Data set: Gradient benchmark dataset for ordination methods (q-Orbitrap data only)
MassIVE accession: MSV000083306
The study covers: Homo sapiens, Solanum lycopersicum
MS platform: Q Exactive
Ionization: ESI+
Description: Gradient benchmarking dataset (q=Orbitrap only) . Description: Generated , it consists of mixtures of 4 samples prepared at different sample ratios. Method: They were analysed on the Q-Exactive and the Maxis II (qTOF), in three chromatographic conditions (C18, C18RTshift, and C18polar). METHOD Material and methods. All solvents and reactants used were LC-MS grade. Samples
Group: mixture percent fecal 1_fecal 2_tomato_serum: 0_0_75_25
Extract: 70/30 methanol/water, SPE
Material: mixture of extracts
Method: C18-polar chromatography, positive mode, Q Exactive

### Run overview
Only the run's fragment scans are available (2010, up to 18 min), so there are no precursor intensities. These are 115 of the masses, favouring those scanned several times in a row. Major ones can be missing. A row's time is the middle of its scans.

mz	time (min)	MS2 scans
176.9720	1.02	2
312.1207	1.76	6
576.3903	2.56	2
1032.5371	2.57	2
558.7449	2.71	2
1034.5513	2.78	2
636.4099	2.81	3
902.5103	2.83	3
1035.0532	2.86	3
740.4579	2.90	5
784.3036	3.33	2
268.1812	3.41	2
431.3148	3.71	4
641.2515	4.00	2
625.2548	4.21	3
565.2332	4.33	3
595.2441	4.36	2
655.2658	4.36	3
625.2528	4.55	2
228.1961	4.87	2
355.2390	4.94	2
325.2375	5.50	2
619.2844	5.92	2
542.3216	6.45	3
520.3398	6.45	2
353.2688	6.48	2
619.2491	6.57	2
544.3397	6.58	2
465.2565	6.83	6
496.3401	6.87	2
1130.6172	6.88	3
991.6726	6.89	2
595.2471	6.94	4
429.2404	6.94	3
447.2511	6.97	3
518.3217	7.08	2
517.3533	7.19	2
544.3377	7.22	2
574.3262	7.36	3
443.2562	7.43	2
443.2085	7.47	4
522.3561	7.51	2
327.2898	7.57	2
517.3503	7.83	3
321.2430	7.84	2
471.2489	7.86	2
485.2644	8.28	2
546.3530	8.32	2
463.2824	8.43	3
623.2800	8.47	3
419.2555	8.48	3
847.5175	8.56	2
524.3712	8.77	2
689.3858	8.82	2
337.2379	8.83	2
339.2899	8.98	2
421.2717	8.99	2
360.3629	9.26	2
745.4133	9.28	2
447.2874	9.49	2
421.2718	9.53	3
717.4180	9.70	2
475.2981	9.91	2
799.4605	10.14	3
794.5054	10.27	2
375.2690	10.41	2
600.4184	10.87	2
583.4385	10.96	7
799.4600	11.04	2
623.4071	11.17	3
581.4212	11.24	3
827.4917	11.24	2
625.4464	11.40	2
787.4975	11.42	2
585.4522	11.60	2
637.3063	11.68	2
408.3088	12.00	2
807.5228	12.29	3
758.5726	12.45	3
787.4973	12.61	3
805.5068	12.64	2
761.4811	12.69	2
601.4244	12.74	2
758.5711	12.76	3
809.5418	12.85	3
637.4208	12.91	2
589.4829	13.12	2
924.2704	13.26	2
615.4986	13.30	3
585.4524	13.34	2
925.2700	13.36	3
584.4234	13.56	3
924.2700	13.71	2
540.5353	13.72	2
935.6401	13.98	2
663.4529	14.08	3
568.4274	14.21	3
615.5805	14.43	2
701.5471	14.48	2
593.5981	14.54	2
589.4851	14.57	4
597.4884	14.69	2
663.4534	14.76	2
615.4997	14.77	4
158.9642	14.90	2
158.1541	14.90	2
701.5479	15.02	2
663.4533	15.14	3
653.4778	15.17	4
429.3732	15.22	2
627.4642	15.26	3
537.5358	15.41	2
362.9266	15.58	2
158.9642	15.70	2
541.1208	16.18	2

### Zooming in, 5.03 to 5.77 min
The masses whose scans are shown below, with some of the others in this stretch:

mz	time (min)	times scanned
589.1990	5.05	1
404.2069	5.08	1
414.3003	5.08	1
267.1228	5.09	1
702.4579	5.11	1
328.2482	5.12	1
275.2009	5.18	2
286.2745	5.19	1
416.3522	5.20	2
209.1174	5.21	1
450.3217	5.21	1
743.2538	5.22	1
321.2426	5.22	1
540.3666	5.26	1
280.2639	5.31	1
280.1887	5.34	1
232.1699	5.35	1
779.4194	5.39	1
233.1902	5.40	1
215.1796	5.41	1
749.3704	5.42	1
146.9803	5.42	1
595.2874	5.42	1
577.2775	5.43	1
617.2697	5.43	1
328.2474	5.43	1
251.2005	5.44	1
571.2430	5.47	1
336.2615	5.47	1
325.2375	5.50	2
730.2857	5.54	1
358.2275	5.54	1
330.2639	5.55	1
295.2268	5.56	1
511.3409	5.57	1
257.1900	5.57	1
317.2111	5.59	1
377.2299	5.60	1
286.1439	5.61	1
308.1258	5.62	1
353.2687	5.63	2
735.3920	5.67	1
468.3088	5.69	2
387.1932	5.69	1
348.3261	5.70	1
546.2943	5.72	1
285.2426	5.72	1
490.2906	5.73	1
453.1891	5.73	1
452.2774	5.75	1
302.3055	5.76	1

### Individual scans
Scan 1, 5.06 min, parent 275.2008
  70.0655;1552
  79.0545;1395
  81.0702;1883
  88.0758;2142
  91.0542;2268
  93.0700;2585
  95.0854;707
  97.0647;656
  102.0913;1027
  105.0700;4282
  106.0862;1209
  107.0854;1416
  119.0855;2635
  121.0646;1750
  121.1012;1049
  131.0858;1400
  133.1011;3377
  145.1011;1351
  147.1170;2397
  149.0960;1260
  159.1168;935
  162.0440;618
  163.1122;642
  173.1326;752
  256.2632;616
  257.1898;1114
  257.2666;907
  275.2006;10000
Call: Neutral losses: H2O to 257.1898. Low-mass fragments fit 173.1326 C13H17+, 163.1122 C11H15O+, 159.1168 C12H15+, 149.0960 C10H13O+, 147.1170 C11H15+, 145.1011 C11H13+, 133.1011 C10H13+, 131.0858 C10H11+, 121.0646 C8H9O+, 119.0855 C9H11+, 107.0854 C8H11+, 105.0700 C8H9+, 97.0647 C6H9O+, 95.0854 C7H11+, 93.0700 C7H9+, 91.0542 C7H7+, 81.0702 C6H9+, 79.0545 C6H7+, 70.0655 C4H8N+.

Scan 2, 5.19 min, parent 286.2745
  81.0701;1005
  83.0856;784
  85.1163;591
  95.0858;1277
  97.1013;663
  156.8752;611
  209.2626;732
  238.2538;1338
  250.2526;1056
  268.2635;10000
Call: C17H36NO2+; most likely C17H35NO2 as [M+H]+. No structure assigned. Confidence 0.98. Class: Organooxygen compounds.
Annotated peaks: 268.2635 C17H34NO+ (loss of H2O); 250.2526 C17H32N+ (loss of 2 H2O); 238.2538 C16H32N+ (loss of CH4O2); 97.1013 C7H13+; 95.0858 C7H11+; 83.0856 C6H11+; 81.0701 C6H9+

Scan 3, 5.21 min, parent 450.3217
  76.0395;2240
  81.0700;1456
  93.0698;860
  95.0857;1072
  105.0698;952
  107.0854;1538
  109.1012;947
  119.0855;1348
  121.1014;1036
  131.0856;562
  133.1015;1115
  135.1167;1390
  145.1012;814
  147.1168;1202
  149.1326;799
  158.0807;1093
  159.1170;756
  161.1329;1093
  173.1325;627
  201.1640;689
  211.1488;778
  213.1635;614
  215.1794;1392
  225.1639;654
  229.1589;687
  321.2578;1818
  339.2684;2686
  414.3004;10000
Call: [M+H]+ of C26H43NO5: Glycoursodeoxycholic acid, CC(CCC(=O)NCC(=O)O)C1CCC2C3C(O)CC4CC(O)CCC4(C)C3CCC12C, or an isomer much like it. Confidence 0.96. Class: Steroids and steroid derivatives.
Annotated peaks: 414.3004 C26H40NO3+ (loss of 2 H2O); 339.2684 C24H35O+; 321.2578 C24H33+; 229.1589 C16H21O+; 225.1639 C17H21+; 215.1794 C16H23+; 213.1635 C16H21+; 211.1488 C16H19+; 201.1640 C15H21+; 173.1325 C13H17+; 161.1329 C12H17+; 159.1170 C12H15+; 158.0807 C7H12NO3+; 149.1326 C11H17+; 147.1168 C11H15+; 145.1012 C11H13+; 135.1167 C10H15+; 133.1015 C10H13+; 131.0856 C10H11+; 119.0855 C9H11+; 109.1012 C8H13+; 107.0854 C8H11+; 105.0698 C8H9+; 95.0857 C7H11+; 93.0698 C7H9+; 81.0700 C6H9+; 76.0395 C2H6NO2+

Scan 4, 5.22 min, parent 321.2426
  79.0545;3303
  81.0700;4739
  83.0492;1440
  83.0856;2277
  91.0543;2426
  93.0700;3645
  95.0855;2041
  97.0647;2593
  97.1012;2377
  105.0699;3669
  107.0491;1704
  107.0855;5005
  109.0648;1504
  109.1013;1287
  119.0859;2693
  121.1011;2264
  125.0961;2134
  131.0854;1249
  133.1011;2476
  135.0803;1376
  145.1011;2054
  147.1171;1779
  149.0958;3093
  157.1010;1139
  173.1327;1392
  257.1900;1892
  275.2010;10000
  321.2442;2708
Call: A weak lead: FA 18:4;O ethyl ester, C20H32O3, [M+H]+. Confidence 0.61.
Annotated peaks: 321.2442 C20H33O3+ precursor; 275.2010 C18H27O2+ (loss of C2H6O); 257.1900 C18H25O+; 173.1327 C13H17+; 157.1010 C12H13+; 149.0958 C10H13O+; 147.1171 C11H15+; 145.1011 C11H13+; 135.0803 C9H11O+; 133.1011 C10H13+; 131.0854 C10H11+; 125.0961 C8H13O+; 119.0859 C9H11+; 109.1013 C8H13+; 109.0648 C7H9O+; 107.0855 C8H11+; 107.0491 C7H7O+; 105.0699 C8H9+; 97.1012 C7H13+; 97.0647 C6H9O+; 95.0855 C7H11+; 93.0700 C7H9+; 91.0543 C7H7+; 83.0856 C6H11+; 83.0492 C5H7O+; 81.0700 C6H9+; 79.0545 C6H7+

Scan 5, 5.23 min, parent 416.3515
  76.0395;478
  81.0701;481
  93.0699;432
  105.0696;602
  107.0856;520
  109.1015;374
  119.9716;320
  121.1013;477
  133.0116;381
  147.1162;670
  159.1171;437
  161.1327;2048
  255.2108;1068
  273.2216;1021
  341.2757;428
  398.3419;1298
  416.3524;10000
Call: Likely Tomatidine, CC1CCC2(NC1)OC1CC3C4CCC5CC(O)CCC5(C)C4CCC3(C)C1C2C or a close isomer (C27H45NO2, [M+H]+). Confidence 0.89. Class: Steroids and steroid derivatives.
Annotated peaks: 416.3524 C27H46NO2+ precursor; 398.3419 C27H44NO+ (loss of H2O); 273.2216 C19H29O+; 255.2108 C19H27+; 161.1327 C12H17+; 159.1171 C12H15+; 147.1162 C11H15+; 109.1015 C8H13+; 107.0856 C8H11+; 105.0696 C8H9+; 93.0699 C7H9+; 81.0701 C6H9+; 76.0395 C2H6NO2+
Possible structures for C27H45NO2 [M+H]+ (probability): Tomatidine, CC1CCC2(NC1)OC1CC3C4CCC5CC(O)CCC5(C)C4CCC3(C)C1C2C, p=39%; something else, p=61%

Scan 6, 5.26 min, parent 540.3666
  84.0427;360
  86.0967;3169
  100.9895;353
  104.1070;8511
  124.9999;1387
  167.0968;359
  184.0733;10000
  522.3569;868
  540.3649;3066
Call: C26H55NO8P+; most likely C26H54NO8P as [M+H]+. No structure assigned. Confidence 0.94. Class: Glycerophospholipids.
Annotated peaks: 540.3649 C26H55NO8P+ precursor; 522.3569 C26H53NO7P+ (loss of H2O); 184.0733 C5H15NO4P+; 124.9999 C2H6O4P+; 104.1070 C5H14NO+; 86.0967 C5H12N+

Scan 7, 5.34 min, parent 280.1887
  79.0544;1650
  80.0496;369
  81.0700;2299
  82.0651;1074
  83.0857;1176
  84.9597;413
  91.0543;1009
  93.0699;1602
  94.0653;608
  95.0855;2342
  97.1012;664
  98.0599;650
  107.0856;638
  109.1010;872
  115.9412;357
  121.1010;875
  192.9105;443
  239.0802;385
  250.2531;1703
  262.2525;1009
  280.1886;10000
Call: Low-mass fragments fit 109.1010 C8H13+, 98.0599 C5H8NO+, 97.1012 C7H13+, 95.0855 C7H11+, 83.0857 C6H11+, 82.0651 C5H8N+, 81.0700 C6H9+, 80.0496 C5H6N+, 79.0544 C6H7+.

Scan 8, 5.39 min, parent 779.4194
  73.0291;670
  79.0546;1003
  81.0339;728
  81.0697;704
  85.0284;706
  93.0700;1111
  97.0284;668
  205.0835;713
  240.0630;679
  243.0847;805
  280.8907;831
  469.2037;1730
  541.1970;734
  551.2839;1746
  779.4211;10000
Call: Best ion formula, uncertain: C39H64NaO14+. Confidence 0.62.
Annotated peaks: 779.4211 C39H64NaO14+ precursor; 469.2037 C21H34NaO10+; 243.0847 C9H16NaO6+; 240.0630 C11H12O6+•; 205.0835 C10H14NaO3+; 97.0284 C5H5O2+; 93.0700 C7H9+; 85.0284 C4H5O2+; 81.0697 C6H9+; 81.0339 C5H5O+; 79.0546 C6H7+; 73.0291 C3H5O2+

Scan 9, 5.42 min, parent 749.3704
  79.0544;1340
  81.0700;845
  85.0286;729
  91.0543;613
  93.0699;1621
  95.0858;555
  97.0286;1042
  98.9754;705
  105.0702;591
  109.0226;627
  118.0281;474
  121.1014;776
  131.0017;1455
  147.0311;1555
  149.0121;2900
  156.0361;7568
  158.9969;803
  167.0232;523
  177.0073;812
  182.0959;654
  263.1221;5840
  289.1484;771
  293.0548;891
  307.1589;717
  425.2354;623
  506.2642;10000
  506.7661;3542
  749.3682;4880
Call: Low-mass fragments fit 105.0702 C8H9+, 97.0286 C5H5O2+, 95.0858 C7H11+, 93.0699 C7H9+, 91.0543 C7H7+, 85.0286 C4H5O2+, 81.0700 C6H9+, 79.0544 C6H7+.

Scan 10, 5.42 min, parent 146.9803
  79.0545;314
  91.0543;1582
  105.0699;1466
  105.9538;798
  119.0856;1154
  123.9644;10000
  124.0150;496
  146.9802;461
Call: Not annotated.

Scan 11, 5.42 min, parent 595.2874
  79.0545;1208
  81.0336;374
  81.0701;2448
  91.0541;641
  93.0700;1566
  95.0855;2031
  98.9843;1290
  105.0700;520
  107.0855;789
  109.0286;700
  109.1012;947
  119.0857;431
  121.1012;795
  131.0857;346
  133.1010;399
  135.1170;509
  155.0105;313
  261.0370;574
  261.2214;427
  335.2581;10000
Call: A weak lead: LPI 18:3, C27H47O12P, [M+H]+. Confidence 0.55.
Annotated peaks: 335.2581 C21H35O3+; 261.2214 C18H29O+; 261.0370 C6H14O9P+; 135.1170 C10H15+; 119.0857 C9H11+; 109.1012 C8H13+; 109.0286 C6H5O2+; 107.0855 C8H11+; 105.0700 C8H9+; 98.9843 H4O4P+; 95.0855 C7H11+; 93.0700 C7H9+; 91.0541 C7H7+; 81.0701 C6H9+; 79.0545 C6H7+

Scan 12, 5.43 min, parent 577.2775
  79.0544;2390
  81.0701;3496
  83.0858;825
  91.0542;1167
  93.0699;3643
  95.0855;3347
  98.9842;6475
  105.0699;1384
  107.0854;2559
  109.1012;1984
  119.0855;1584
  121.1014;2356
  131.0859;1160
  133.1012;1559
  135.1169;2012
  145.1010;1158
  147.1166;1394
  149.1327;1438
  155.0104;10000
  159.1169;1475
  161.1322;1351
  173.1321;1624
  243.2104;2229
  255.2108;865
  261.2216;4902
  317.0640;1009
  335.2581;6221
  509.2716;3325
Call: Comes out with scan 11, and together they fit one molecule, C27H47O12P, as [M+H]+ there and [M+H-H2O]+ here. The ion is then C27H46O11P+.
Annotated peaks: 335.2581 C21H35O3+; 317.0640 C9H18O10P+; 261.2216 C18H29O+; 255.2108 C19H27+; 243.2104 C18H27+; 173.1321 C13H17+; 161.1322 C12H17+; 159.1169 C12H15+; 155.0104 C3H8O5P+; 149.1327 C11H17+; 147.1166 C11H15+; 145.1010 C11H13+; 135.1169 C10H15+; 133.1012 C10H13+; 131.0859 C10H11+; 119.0855 C9H11+; 109.1012 C8H13+; 107.0854 C8H11+; 105.0699 C8H9+; 98.9842 H4O4P+; 95.0855 C7H11+; 93.0699 C7H9+; 91.0542 C7H7+; 83.0858 C6H11+; 81.0701 C6H9+; 79.0544 C6H7+

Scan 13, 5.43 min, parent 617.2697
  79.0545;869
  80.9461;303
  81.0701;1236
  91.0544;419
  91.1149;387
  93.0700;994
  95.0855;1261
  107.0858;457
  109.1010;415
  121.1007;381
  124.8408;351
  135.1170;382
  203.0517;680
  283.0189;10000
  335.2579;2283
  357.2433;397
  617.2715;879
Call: Comes out with scan 11, and the two masses fit one molecule, C27H47O12P, as [M+H]+ there and [M+Na]+ here. A weak lead: LPI 18:3, C27H47O12P, [M+Na]+. Confidence 0.65.
Annotated peaks: 617.2715 C27H47NaO12P+ precursor; 335.2579 C21H35O3+; 283.0189 C6H13NaO9P+; 203.0517 C6H12NaO6+; 109.1010 C8H13+; 107.0858 C8H11+; 95.0855 C7H11+; 93.0700 C7H9+; 91.0544 C7H7+; 81.0701 C6H9+; 79.0545 C6H7+

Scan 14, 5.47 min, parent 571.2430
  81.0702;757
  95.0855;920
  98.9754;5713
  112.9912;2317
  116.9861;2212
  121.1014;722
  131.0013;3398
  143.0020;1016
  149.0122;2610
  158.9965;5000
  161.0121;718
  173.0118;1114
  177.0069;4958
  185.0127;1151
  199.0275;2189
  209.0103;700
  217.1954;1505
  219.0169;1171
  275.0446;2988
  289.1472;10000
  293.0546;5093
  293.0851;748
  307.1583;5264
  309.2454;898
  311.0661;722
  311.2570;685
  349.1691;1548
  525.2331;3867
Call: Low-mass fragments fit 95.0855 C7H11+, 81.0702 C6H9+.

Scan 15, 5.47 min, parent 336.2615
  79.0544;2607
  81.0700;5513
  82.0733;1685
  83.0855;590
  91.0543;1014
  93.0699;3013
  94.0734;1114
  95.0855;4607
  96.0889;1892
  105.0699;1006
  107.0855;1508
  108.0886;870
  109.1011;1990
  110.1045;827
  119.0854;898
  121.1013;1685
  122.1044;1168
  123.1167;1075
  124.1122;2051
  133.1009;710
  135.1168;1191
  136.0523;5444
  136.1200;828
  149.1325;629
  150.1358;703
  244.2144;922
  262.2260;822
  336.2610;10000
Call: A weak lead: MG 18:3, C21H36O4, [M+H-H2O]+. The selected precursor is its M+1 isotope peak. Confidence 0.62.

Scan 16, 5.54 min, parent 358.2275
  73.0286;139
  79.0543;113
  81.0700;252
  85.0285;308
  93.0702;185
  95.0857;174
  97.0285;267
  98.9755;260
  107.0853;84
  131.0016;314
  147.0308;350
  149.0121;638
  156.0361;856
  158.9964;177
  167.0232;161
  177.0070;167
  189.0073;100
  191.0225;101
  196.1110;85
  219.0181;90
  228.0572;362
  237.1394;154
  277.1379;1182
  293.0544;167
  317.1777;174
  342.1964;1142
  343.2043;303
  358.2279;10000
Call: Low-mass fragments fit 107.0853 C8H11+, 97.0285 C5H5O2+, 95.0857 C7H11+, 93.0702 C7H9+, 85.0285 C4H5O2+, 81.0700 C6H9+, 79.0543 C6H7+, 73.0286 C3H5O2+.

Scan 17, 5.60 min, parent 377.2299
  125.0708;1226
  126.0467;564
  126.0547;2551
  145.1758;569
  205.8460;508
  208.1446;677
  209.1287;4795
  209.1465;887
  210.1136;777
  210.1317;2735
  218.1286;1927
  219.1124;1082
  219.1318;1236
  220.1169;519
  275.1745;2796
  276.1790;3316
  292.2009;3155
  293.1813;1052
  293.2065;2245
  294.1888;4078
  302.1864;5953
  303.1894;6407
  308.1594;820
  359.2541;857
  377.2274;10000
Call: Low-mass fragments fit 126.0547 C6H8NO2+, 125.0708 C6H9N2O+.

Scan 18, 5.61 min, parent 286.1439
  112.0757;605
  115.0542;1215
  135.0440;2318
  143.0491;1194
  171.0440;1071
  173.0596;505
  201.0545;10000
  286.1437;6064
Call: C17H19NO3, seen as [M+H]+. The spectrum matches Piperine, O=C(C=CC=Cc1ccc2c(c1)OCO2)N1CCCCC1 (MSI level 2). Belongs to Alkaloids and derivatives.
Annotated peaks: 286.1437 C17H20NO3+ precursor; 201.0545 C12H9O3+ (loss of C5H11N); 173.0596 C11H9O2+; 171.0440 C11H7O2+; 143.0491 C10H7O+; 135.0440 C8H7O2+; 115.0542 C9H7+; 112.0757 C6H10NO+

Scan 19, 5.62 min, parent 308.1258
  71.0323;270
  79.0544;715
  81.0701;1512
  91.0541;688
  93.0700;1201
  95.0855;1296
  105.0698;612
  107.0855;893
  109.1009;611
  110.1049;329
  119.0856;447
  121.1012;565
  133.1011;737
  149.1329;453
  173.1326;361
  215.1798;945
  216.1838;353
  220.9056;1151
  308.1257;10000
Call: Appears at about the same time as scan 18, and together they fit one molecule, C17H19NO3, as [M+H]+ there and [M+Na]+ here. Likely Piperine, O=C(C=CC=Cc1ccc2c(c1)OCO2)N1CCCCC1 (C17H19NO3, [M+Na]+). Confidence 0.87. Class: Benzodioxoles. This ion alone may not settle the call.
Annotated peaks: 308.1257 C17H19NNaO3+ precursor; 173.1326 C13H17+; 149.1329 C11H17+; 133.1011 C10H13+; 119.0856 C9H11+; 109.1009 C8H13+; 107.0855 C8H11+; 105.0698 C8H9+; 95.0855 C7H11+; 93.0700 C7H9+; 91.0541 C7H7+ benzyl/tropylium; 81.0701 C6H9+; 79.0544 C6H7+

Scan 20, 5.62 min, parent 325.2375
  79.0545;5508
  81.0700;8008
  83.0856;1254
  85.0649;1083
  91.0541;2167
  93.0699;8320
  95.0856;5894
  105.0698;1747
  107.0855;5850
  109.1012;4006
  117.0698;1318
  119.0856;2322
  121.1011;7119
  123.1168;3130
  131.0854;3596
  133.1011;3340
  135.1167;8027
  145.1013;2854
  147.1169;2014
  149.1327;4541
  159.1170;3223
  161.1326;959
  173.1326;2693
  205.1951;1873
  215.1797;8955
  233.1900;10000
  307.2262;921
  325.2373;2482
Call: Probably MG 16:3, C19H32O4, as [M+H]+. Confidence 0.88.
Annotated peaks: 325.2373 C19H33O4+ precursor; 307.2262 C19H31O3+ (loss of H2O); 233.1900 C16H25O+ (loss of C3H8O3); 215.1797 C16H23+; 205.1951 C15H25+; 173.1326 C13H17+; 161.1326 C12H17+; 159.1170 C12H15+; 149.1327 C11H17+; 147.1169 C11H15+; 145.1013 C11H13+; 135.1167 C10H15+; 133.1011 C10H13+; 131.0854 C10H11+; 123.1168 C9H15+; 119.0856 C9H11+; 117.0698 C9H9+; 109.1012 C8H13+; 107.0855 C8H11+; 105.0698 C8H9+; 95.0856 C7H11+; 93.0699 C7H9+; 91.0541 C7H7+; 85.0649 C5H9O+; 83.0856 C6H11+; 81.0700 C6H9+; 79.0545 C6H7+

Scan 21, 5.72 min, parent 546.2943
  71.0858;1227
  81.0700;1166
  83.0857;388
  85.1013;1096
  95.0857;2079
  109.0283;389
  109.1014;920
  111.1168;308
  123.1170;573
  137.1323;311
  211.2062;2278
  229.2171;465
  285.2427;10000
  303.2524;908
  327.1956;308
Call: A weak lead: SQMG 14:0, C23H44O11S, [M+NH4]+. Confidence 0.66.
Annotated peaks: 303.2524 C17H35O4+; 285.2427 C17H33O3+; 229.2171 C14H29O2+; 211.2062 C14H27O+; 123.1170 C9H15+; 109.1014 C8H13+; 95.0857 C7H11+; 85.1013 C6H13+; 81.0700 C6H9+; 71.0858 C5H11+

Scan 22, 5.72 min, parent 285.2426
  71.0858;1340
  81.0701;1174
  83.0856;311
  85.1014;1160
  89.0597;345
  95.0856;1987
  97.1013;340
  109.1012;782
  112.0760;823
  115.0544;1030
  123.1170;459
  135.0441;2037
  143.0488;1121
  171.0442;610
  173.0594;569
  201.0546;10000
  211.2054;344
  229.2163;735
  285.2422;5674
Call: Low-mass fragments fit 109.1012 C8H13+, 95.0856 C7H11+, 85.1014 C6H13+, 81.0701 C6H9+, 71.0858 C5H11+.

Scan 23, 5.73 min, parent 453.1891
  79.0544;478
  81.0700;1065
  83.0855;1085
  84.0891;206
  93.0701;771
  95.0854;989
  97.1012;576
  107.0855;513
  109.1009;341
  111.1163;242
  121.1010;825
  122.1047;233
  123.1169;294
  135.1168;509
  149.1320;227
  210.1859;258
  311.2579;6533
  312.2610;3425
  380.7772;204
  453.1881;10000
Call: Low-mass fragments fit 135.1168 C10H15+, 109.1009 C8H13+, 107.0855 C8H11+, 97.1012 C7H13+, 95.0854 C7H11+, 93.0701 C7H9+, 83.0855 C6H11+, 81.0700 C6H9+, 79.0544 C6H7+.

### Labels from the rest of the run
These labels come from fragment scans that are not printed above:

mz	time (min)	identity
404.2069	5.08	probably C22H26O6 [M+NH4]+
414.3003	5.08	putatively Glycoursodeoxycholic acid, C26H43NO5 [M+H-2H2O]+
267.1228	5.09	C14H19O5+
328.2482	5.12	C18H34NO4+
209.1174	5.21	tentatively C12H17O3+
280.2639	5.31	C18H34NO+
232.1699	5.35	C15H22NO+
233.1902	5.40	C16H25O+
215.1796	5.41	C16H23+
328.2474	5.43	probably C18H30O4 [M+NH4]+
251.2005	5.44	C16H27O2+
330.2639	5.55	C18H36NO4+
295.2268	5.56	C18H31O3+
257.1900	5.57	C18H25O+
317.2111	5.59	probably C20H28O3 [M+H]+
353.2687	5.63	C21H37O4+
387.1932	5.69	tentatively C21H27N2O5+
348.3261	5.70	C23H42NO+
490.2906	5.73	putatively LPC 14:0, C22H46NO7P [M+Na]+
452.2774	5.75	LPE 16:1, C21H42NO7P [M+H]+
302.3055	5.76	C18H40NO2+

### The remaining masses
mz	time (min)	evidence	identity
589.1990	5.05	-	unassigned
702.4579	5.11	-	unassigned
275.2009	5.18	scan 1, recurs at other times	unassigned (perhaps background, or a peak's tail)
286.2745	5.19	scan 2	probably C17H35NO2 [M+H]+
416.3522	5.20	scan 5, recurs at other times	likely Tomatidine or an isomer, C27H45NO2 [M+H]+ (perhaps background, or a peak's tail)
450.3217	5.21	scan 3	Glycoursodeoxycholic acid or an isomer, C26H43NO5 [M+H]+
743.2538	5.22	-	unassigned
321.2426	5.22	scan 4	tentatively FA 18:4;O ethyl ester, C20H32O3 [M+H]+
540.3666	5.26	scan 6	probably C26H54NO8P [M+H]+
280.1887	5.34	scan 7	unassigned
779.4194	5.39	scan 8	tentatively C39H64NaO14+
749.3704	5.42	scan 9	unassigned
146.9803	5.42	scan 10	unassigned
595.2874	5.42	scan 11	tentatively LPI 18:3, C27H47O12P [M+H]+
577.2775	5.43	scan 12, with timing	probably [M+H-H2O]+ of the molecule that gives 595.2874 (tentatively LPI 18:3)
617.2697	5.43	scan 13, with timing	probably [M+Na]+ of the molecule that gives 595.2874 (tentatively LPI 18:3)
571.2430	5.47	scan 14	unassigned
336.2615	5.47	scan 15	perhaps an isotope peak of C21H35O3+
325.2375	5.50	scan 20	likely MG 16:3, C19H32O4 [M+H]+
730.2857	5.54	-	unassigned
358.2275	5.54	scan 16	unassigned
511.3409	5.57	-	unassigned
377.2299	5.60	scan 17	unassigned
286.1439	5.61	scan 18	putatively Piperine, C17H19NO3 [M+H]+
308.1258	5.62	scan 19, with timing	probably [M+Na]+ of the molecule that gives 286.1439 (putatively Piperine)
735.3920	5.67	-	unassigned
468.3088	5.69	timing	probably [M+H]+ of the molecule that gives 490.2906 (putatively LPC 14:0)
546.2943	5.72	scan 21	tentatively SQMG 14:0, C23H44O11S [M+NH4]+
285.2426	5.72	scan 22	unassigned
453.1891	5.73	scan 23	unassigned

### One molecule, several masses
- At 5.42 min, 3 masses probably come from one molecule, tentatively LPI 18:3 (C27H47O12P): 595.2874 [M+H]+, 617.2697 [M+Na]+ and 577.2775 [M+H-H2O]+.
- At 5.61 min, 2 masses probably come from one molecule, putatively Piperine (C17H19NO3): 286.1439 [M+H]+ and 308.1258 [M+Na]+.
- At 5.73 min, 2 masses probably come from one molecule, putatively LPC 14:0 (C22H46NO7P): 490.2906 [M+Na]+ and 468.3088 [M+H]+.